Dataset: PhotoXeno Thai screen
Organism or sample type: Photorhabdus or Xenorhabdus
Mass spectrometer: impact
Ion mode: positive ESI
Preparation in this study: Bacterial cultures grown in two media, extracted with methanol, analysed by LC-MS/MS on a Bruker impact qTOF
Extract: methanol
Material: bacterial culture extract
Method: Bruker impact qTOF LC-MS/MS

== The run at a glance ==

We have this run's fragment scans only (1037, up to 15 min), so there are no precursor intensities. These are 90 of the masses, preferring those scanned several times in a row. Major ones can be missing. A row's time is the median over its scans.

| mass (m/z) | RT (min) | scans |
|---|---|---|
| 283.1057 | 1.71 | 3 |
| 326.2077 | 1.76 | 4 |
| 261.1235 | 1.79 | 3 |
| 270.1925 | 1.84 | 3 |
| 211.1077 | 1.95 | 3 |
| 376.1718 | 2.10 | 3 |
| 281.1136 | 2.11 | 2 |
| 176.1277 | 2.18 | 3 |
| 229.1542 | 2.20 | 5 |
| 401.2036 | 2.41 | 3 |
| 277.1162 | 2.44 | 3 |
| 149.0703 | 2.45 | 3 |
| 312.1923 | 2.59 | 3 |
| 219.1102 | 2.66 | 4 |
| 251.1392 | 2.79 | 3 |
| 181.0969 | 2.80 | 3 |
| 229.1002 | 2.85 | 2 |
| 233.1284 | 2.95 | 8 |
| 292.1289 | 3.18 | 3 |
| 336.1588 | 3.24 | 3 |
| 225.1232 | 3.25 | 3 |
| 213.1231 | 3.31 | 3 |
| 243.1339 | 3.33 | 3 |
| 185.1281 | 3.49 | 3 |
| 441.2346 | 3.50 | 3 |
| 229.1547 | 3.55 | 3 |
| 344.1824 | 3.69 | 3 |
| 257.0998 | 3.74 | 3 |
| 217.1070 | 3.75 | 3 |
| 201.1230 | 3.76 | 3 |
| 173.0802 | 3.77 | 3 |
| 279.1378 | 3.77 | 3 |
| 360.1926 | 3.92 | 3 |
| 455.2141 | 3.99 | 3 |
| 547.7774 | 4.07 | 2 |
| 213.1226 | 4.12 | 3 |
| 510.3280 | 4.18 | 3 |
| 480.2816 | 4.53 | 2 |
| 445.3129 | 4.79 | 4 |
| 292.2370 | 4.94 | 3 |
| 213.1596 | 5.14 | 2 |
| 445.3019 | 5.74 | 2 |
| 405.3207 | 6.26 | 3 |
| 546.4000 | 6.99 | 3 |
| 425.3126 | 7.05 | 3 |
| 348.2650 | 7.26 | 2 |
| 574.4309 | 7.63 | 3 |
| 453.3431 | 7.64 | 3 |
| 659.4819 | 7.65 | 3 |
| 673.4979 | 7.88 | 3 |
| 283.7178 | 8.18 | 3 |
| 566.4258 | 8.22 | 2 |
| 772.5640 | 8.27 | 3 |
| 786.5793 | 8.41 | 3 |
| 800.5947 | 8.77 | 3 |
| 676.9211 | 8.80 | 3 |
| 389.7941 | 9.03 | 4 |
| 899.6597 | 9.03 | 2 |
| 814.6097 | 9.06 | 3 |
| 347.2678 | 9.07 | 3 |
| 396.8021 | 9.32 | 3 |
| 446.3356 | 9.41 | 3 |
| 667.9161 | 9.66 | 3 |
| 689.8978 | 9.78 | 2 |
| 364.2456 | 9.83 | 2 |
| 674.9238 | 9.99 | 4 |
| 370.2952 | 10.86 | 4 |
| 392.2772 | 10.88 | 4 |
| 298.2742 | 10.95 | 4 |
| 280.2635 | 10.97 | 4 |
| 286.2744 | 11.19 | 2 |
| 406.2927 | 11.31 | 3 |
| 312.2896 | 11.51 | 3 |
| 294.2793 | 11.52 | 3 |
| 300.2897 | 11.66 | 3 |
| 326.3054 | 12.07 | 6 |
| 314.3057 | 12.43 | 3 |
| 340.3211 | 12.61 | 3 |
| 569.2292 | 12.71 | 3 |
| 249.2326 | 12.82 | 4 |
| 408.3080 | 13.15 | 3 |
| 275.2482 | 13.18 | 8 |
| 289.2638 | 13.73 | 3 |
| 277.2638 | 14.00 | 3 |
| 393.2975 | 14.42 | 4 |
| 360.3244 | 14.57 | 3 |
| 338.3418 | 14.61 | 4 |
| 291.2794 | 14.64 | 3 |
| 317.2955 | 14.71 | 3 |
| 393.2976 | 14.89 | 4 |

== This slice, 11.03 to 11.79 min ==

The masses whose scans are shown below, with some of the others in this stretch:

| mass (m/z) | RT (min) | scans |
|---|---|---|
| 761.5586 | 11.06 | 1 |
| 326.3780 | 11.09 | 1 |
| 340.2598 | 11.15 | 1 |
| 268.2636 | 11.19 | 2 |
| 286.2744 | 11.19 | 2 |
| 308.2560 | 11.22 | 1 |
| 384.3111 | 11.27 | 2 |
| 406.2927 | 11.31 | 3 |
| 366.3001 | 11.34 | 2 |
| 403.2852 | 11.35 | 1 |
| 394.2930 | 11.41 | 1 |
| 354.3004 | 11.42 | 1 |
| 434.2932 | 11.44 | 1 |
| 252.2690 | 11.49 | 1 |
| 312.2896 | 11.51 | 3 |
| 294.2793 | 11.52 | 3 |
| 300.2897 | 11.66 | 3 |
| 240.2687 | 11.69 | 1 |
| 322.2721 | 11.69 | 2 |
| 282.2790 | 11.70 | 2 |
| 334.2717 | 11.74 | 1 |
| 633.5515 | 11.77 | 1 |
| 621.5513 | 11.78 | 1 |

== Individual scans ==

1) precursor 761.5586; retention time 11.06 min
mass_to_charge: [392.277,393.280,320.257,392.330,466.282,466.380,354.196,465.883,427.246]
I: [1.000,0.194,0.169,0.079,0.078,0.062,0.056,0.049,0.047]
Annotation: Likely formula C21H39NO4 ([2M+Na]+, ion C42H78N2NaO8+). Another ion of the same compound would help confirm this.
Assigned peaks: 427.246: C21H35N2O7+ | 466.282: C25H40NO7+ | 466.380: C26H53NNaO4+

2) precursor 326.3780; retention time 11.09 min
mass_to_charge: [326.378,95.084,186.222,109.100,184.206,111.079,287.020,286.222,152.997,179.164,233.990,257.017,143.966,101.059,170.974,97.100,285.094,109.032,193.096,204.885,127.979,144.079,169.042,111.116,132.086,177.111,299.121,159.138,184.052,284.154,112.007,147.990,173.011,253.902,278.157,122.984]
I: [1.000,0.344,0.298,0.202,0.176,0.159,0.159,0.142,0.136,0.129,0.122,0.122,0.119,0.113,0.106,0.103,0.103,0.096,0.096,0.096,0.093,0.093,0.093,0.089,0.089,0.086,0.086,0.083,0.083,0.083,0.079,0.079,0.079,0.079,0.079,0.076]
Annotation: Tentative composition C22H48N+. A better scan would help confirm this. Much of the strong signal is not assigned to this ion.

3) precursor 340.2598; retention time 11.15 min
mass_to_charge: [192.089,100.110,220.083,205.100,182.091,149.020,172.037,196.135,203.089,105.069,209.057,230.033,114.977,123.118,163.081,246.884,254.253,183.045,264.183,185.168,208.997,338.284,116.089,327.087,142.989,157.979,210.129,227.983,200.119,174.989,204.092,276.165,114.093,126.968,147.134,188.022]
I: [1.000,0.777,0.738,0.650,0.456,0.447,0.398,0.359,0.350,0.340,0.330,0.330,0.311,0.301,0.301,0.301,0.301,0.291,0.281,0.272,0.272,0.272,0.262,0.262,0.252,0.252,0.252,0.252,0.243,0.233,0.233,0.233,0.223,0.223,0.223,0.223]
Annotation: Small ions: 123.118 C9H15+, 114.093 C6H12NO+, 100.110 C6H14N+.

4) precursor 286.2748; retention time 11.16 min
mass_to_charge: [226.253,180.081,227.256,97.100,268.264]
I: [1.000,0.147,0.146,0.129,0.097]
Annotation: Likely formula C17H35NO2 ([M+H]+, ion C17H36NO2+).
Assigned peaks: 97.100: C7H13+ (loss of C10H23NO2) | 226.253: C15H32N+ (loss of C2H4O2) | 268.264: C17H34NO+ (loss of H2O)

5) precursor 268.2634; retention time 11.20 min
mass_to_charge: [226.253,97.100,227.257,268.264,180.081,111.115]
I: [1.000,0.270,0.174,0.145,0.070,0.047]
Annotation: Comes out with scan 4, and the two masses fit one molecule, C17H35NO2, as [M+H]+ there and [M+H-H2O]+ here. So this ion is probably C17H34NO+.
Assigned peaks: 97.100: C7H13+ (loss of C10H21NO) | 111.115: C8H15+ (loss of C9H19NO) | 226.253: C15H32N+ (loss of C2H2O) | 268.264: C17H34NO+ precursor
Structure candidates for C17H33NO [M+H]+, most likely first: 0.10 CCCCC=CCCCCCCCCCNC(C)=O (in silico) | 0.90 not listed

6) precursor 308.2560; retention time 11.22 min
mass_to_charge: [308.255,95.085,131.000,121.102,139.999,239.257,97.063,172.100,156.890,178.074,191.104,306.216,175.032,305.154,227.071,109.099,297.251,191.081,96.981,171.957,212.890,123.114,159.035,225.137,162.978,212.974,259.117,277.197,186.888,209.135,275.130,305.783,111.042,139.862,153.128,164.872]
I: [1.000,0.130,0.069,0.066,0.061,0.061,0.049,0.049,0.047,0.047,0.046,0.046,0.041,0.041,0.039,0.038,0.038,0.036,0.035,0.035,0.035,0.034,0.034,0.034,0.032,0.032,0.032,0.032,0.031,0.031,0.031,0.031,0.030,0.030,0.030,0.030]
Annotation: Comes out with scan 4, and the two masses fit one molecule, C17H35NO2, as [M+H]+ there and [M+Na]+ here. So this ion is probably C17H35NNaO2+.

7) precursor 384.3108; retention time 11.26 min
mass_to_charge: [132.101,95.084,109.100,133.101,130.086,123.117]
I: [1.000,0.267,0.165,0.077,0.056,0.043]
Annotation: Tentative composition C22H42NO4+. Likely class: Carboxylic acids and derivatives.
Assigned peaks: 95.084: C7H11+ | 109.100: C8H13+ | 123.117: C9H15+ | 130.086: C6H12NO2+ | 132.101: C6H14NO2+ | 133.101: C10H13+

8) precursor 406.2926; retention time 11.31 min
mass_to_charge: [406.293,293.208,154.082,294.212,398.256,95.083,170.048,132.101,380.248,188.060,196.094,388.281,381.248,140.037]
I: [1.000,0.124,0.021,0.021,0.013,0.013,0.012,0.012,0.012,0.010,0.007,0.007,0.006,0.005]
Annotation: Likely formula C22H41NO4 ([M+Na]+, ion C22H41NNaO4+). Likely class: Carboxylic acids and derivatives. Another ion of the same compound would help confirm this.
Assigned peaks: 132.101: C6H14NO2+ | 154.082: C6H13NNaO2+ | 388.281: C22H39NNaO3+ (loss of H2O) | 406.293: C22H41NNaO4+ precursor

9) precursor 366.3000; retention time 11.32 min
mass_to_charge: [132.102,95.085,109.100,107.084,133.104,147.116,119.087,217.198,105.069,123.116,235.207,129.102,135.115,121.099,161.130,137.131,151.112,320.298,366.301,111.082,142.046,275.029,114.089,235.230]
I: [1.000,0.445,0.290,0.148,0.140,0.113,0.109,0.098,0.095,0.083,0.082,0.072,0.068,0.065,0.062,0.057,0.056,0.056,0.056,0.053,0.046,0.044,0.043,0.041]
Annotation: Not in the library, but it fragments like FA 16:2 amide of alanine offset by +42.0470 = +C3H6. Formula C22H39NO3, [M+H]+. Treat the relationship as a lead only.
Assigned peaks: 95.085: C7H11+ | 105.069: C8H9+ | 107.084: C8H11+ | 109.100: C8H13+ | 119.087: C9H11+ | 121.099: C9H13+ | 123.116: C9H15+ | 132.102: C6H14NO2+ | 135.115: C10H15+ | 137.131: C10H17+ | 147.116: C11H15+ | 161.130: C12H17+

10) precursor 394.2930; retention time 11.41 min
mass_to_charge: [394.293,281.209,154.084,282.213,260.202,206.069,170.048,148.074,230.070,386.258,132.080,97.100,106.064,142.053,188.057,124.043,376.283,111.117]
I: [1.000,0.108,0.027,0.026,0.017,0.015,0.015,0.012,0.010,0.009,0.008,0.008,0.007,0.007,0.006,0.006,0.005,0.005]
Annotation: Likely formula C21H41NO4 ([M+Na]+, ion C21H41NNaO4+). Likely class: Carboxylic acids and derivatives.
Assigned peaks: 97.100: C7H13+ | 111.117: C8H15+ | 132.080: C9H10N+ | 376.283: C21H39NNaO3+ (loss of H2O) | 394.293: C21H41NNaO4+ precursor
Structure candidates for C21H41NO4 [M+Na]+, most likely first: 0.16 CCCCCCCCCCCCC(O)CC(=O)NC(CC(C)C)C(=O)O (in silico) | 0.03 CCCCCCCCCCCCC(O)CC(=O)NC(C(=O)O)C(C)CC (in silico) | 0.81 not listed

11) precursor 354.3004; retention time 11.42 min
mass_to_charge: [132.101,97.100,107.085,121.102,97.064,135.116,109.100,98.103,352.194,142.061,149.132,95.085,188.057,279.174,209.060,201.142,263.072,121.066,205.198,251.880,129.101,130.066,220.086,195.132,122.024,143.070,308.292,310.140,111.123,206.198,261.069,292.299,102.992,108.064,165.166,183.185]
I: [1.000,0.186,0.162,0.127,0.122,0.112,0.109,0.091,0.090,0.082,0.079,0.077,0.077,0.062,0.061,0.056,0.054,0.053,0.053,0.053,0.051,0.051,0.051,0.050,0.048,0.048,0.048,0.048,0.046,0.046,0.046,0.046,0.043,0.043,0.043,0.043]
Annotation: Tentative composition C21H40NO3+.
Assigned peaks: 95.085: C7H11+ | 97.064: C6H9O+ | 97.100: C7H13+ | 107.085: C8H11+ | 108.064: C3H10NO3+ | 109.100: C8H13+ | 121.102: C9H13+ | 130.066: C9H8N+ | 132.101: C6H14NO2+ | 135.116: C10H15+ | 143.070: C7H11O3+ | 149.132: C11H17+ | 292.299: C20H38N+ (loss of CH2O3) | 308.292: C20H38NO+ (loss of CH2O2)

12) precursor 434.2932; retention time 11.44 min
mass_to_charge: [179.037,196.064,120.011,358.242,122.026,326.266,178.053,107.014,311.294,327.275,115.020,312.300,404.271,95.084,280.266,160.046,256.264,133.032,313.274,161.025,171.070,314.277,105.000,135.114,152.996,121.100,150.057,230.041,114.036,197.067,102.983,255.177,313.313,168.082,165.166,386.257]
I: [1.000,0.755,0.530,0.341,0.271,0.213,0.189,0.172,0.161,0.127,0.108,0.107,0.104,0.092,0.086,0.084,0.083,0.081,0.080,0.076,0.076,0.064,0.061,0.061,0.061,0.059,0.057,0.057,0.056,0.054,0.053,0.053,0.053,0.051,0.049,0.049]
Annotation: Tentatively CCCCCCCCCCCCCCCC(=O)NC(CSCC(O)CO)C(=O)O or a related isomer (C22H43NO5S, [M+H]+). Likely class: Carboxylic acids and derivatives.
Assigned peaks: 95.084: C7H11+ | 102.983: C3H3O2S+ | 105.000: C3H5O2S+ | 107.014: C3H7O2S+ | 114.036: C5H8NS+ | 115.020: C5H7OS+ | 120.011: C3H6NO2S+ | 121.100: C9H13+ | 122.026: C3H8NO2S+ | 133.032: C5H9O2S+ | 150.057: C5H12NO2S+ | 161.025: C6H9O3S+ | 168.082: C9H14NS+ | 178.053: C6H12NO3S+ | 179.037: C6H11O4S+ | 196.064: C6H14NO4S+ | 255.177: C15H27OS+ (loss of C7H17NO4) | 256.264: C16H34NO+ (loss of C6H10O4S) | 311.294: C20H39O2+ (loss of C2H5NO3S) | 313.274: C19H37O3+ (loss of C3H7NO2S) | 326.266: C19H36NO3+ (loss of C3H8O2S) | 358.242: C19H36NO3S+ (loss of C3H8O2)

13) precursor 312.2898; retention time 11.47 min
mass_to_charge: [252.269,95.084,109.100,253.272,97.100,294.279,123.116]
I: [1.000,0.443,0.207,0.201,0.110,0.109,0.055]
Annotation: Tentative composition C19H38NO2+.
Assigned peaks: 95.084: C7H11+ | 97.100: C7H13+ | 109.100: C8H13+ | 123.116: C9H15+ (loss of C10H23NO2) | 252.269: C17H34N+ (loss of C2H4O2) | 294.279: C19H36NO+ (loss of H2O)

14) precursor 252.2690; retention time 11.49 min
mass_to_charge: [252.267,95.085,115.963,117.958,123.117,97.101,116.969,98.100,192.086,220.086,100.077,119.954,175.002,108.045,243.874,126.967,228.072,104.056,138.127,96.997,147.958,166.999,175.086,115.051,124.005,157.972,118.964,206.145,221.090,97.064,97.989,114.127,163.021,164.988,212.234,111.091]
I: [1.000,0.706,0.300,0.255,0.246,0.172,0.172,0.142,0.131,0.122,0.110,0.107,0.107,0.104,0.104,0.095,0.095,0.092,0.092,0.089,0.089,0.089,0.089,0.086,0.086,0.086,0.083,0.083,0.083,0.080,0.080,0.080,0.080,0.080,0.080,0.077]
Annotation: Small ions: 123.117 C9H15+, 114.127 C7H16N+, 97.101 C7H13+.

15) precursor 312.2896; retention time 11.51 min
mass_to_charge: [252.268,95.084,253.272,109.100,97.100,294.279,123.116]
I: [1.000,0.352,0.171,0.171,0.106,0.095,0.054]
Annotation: Tentative composition C19H38NO2+.
Assigned peaks: 95.084: C7H11+ | 97.100: C7H13+ | 109.100: C8H13+ | 123.116: C9H15+ (loss of C10H23NO2) | 252.268: C17H34N+ (loss of C2H4O2) | 294.279: C19H36NO+ (loss of H2O)

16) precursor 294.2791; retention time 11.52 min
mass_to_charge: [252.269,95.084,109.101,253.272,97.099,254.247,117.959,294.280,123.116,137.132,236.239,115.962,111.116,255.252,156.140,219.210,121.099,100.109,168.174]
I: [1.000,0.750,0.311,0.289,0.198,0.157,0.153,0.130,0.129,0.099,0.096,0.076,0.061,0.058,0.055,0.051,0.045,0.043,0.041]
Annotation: Tentative composition C19H36NO+. Another ion of the same compound would help confirm this.
Assigned peaks: 95.084: C7H11+ (loss of C12H25NO) | 97.099: C7H13+ (loss of C12H23NO) | 109.101: C8H13+ (loss of C11H23NO) | 111.116: C8H15+ (loss of C11H21NO) | 121.099: C9H13+ (loss of C10H23NO) | 123.116: C9H15+ (loss of C10H21NO) | 137.132: C10H17+ (loss of C9H19NO) | 168.174: C11H22N+ (loss of C8H14O) | 219.210: C16H27+ (loss of C3H9NO) | 236.239: C16H30N+ (loss of C3H6O) | 252.269: C17H34N+ (loss of C2H2O) | 254.247: C16H32NO+ (loss of C3H4) | 294.280: C19H36NO+ precursor

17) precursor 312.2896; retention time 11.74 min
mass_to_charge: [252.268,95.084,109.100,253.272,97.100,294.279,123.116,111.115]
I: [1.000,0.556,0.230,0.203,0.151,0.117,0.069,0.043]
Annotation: C19H38NO2+ fits the precursor's mass; [M+H]+ of C19H37NO2. Structure not assigned.
Assigned peaks: 95.084: C7H11+ | 97.100: C7H13+ | 109.100: C8H13+ | 111.115: C8H15+ | 123.116: C9H15+ (loss of C10H23NO2) | 252.268: C17H34N+ (loss of C2H4O2) | 294.279: C19H36NO+ (loss of H2O)

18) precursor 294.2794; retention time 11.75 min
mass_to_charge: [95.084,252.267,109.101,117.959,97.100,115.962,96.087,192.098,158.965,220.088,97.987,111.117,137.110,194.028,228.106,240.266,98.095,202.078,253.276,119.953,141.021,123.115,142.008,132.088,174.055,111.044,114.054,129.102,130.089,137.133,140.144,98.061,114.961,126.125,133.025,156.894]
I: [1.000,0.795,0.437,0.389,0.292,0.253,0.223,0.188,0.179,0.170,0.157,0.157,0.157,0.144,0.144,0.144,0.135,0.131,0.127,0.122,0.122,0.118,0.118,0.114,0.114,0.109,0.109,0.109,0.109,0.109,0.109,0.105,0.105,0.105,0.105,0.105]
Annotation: Comes out with scan 17, and the two masses fit one molecule, C19H37NO2, as [M+H]+ there and [M+H-H2O]+ here. The ion is then C19H36NO+.

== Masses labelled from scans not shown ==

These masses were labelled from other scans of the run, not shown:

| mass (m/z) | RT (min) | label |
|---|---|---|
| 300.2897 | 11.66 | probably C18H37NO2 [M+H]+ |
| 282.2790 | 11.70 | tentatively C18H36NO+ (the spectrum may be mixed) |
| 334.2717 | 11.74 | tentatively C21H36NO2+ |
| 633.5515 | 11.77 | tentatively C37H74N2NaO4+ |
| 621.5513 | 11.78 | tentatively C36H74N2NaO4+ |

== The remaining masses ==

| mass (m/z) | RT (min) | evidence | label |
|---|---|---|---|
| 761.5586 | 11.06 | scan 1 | probably C21H39NO4 [2M+Na]+ |
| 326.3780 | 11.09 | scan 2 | tentatively C22H48N+ (the spectrum may be mixed) |
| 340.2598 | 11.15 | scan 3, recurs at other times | unknown (perhaps background, or a peak's tail) |
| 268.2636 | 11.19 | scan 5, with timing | probably [M+H-H2O]+ of the molecule that gives 286.2744 (C17H35NO2) |
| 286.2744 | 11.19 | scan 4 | probably C17H35NO2 [M+H]+ |
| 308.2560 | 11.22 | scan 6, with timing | probably [M+Na]+ of the molecule that gives 286.2744 (C17H35NO2) |
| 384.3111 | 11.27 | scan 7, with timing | probably [M+H]+ of the molecule that gives 406.2927 (C22H41NO4) |
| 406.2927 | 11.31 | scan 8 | probably C22H41NO4 [M+Na]+ |
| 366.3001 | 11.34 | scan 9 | probably C22H39NO3 [M+H]+ |
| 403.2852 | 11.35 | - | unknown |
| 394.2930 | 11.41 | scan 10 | probably C21H41NO4 [M+Na]+ |
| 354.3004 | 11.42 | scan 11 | tentatively C21H40NO3+ |
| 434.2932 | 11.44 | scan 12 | tentatively CCCCCCCCCCCCCCCC(=O)NC(CSCC(O)CO)C(=O)O or an isomer, C22H43NO5S [M+H]+ |
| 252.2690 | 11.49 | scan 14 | unknown |
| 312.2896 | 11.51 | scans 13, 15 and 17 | probably C19H37NO2 [M+H]+ |
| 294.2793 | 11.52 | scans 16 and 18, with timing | probably [M+H-H2O]+ of the molecule that gives 312.2896 (C19H37NO2) |
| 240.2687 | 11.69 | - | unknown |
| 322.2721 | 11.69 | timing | probably [M+Na]+ of the molecule that gives 300.2897 (C18H37NO2) |

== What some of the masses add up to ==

- At 11.19 min, 3 masses probably come from one molecule, C17H35NO2: 286.2744 [M+H]+, 308.2560 [M+Na]+ and 268.2636 [M+H-H2O]+.
- At 11.31 min, 2 masses probably come from one molecule, C22H41NO4: 406.2927 [M+Na]+ and 384.3111 [M+H]+.
- At 11.51 min, 2 masses probably come from one molecule, C19H37NO2: 312.2896 [M+H]+ and 294.2793 [M+H-H2O]+.
- At 11.66 min, 2 masses probably come from one molecule, C18H37NO2: 300.2897 [M+H]+ and 322.2721 [M+Na]+.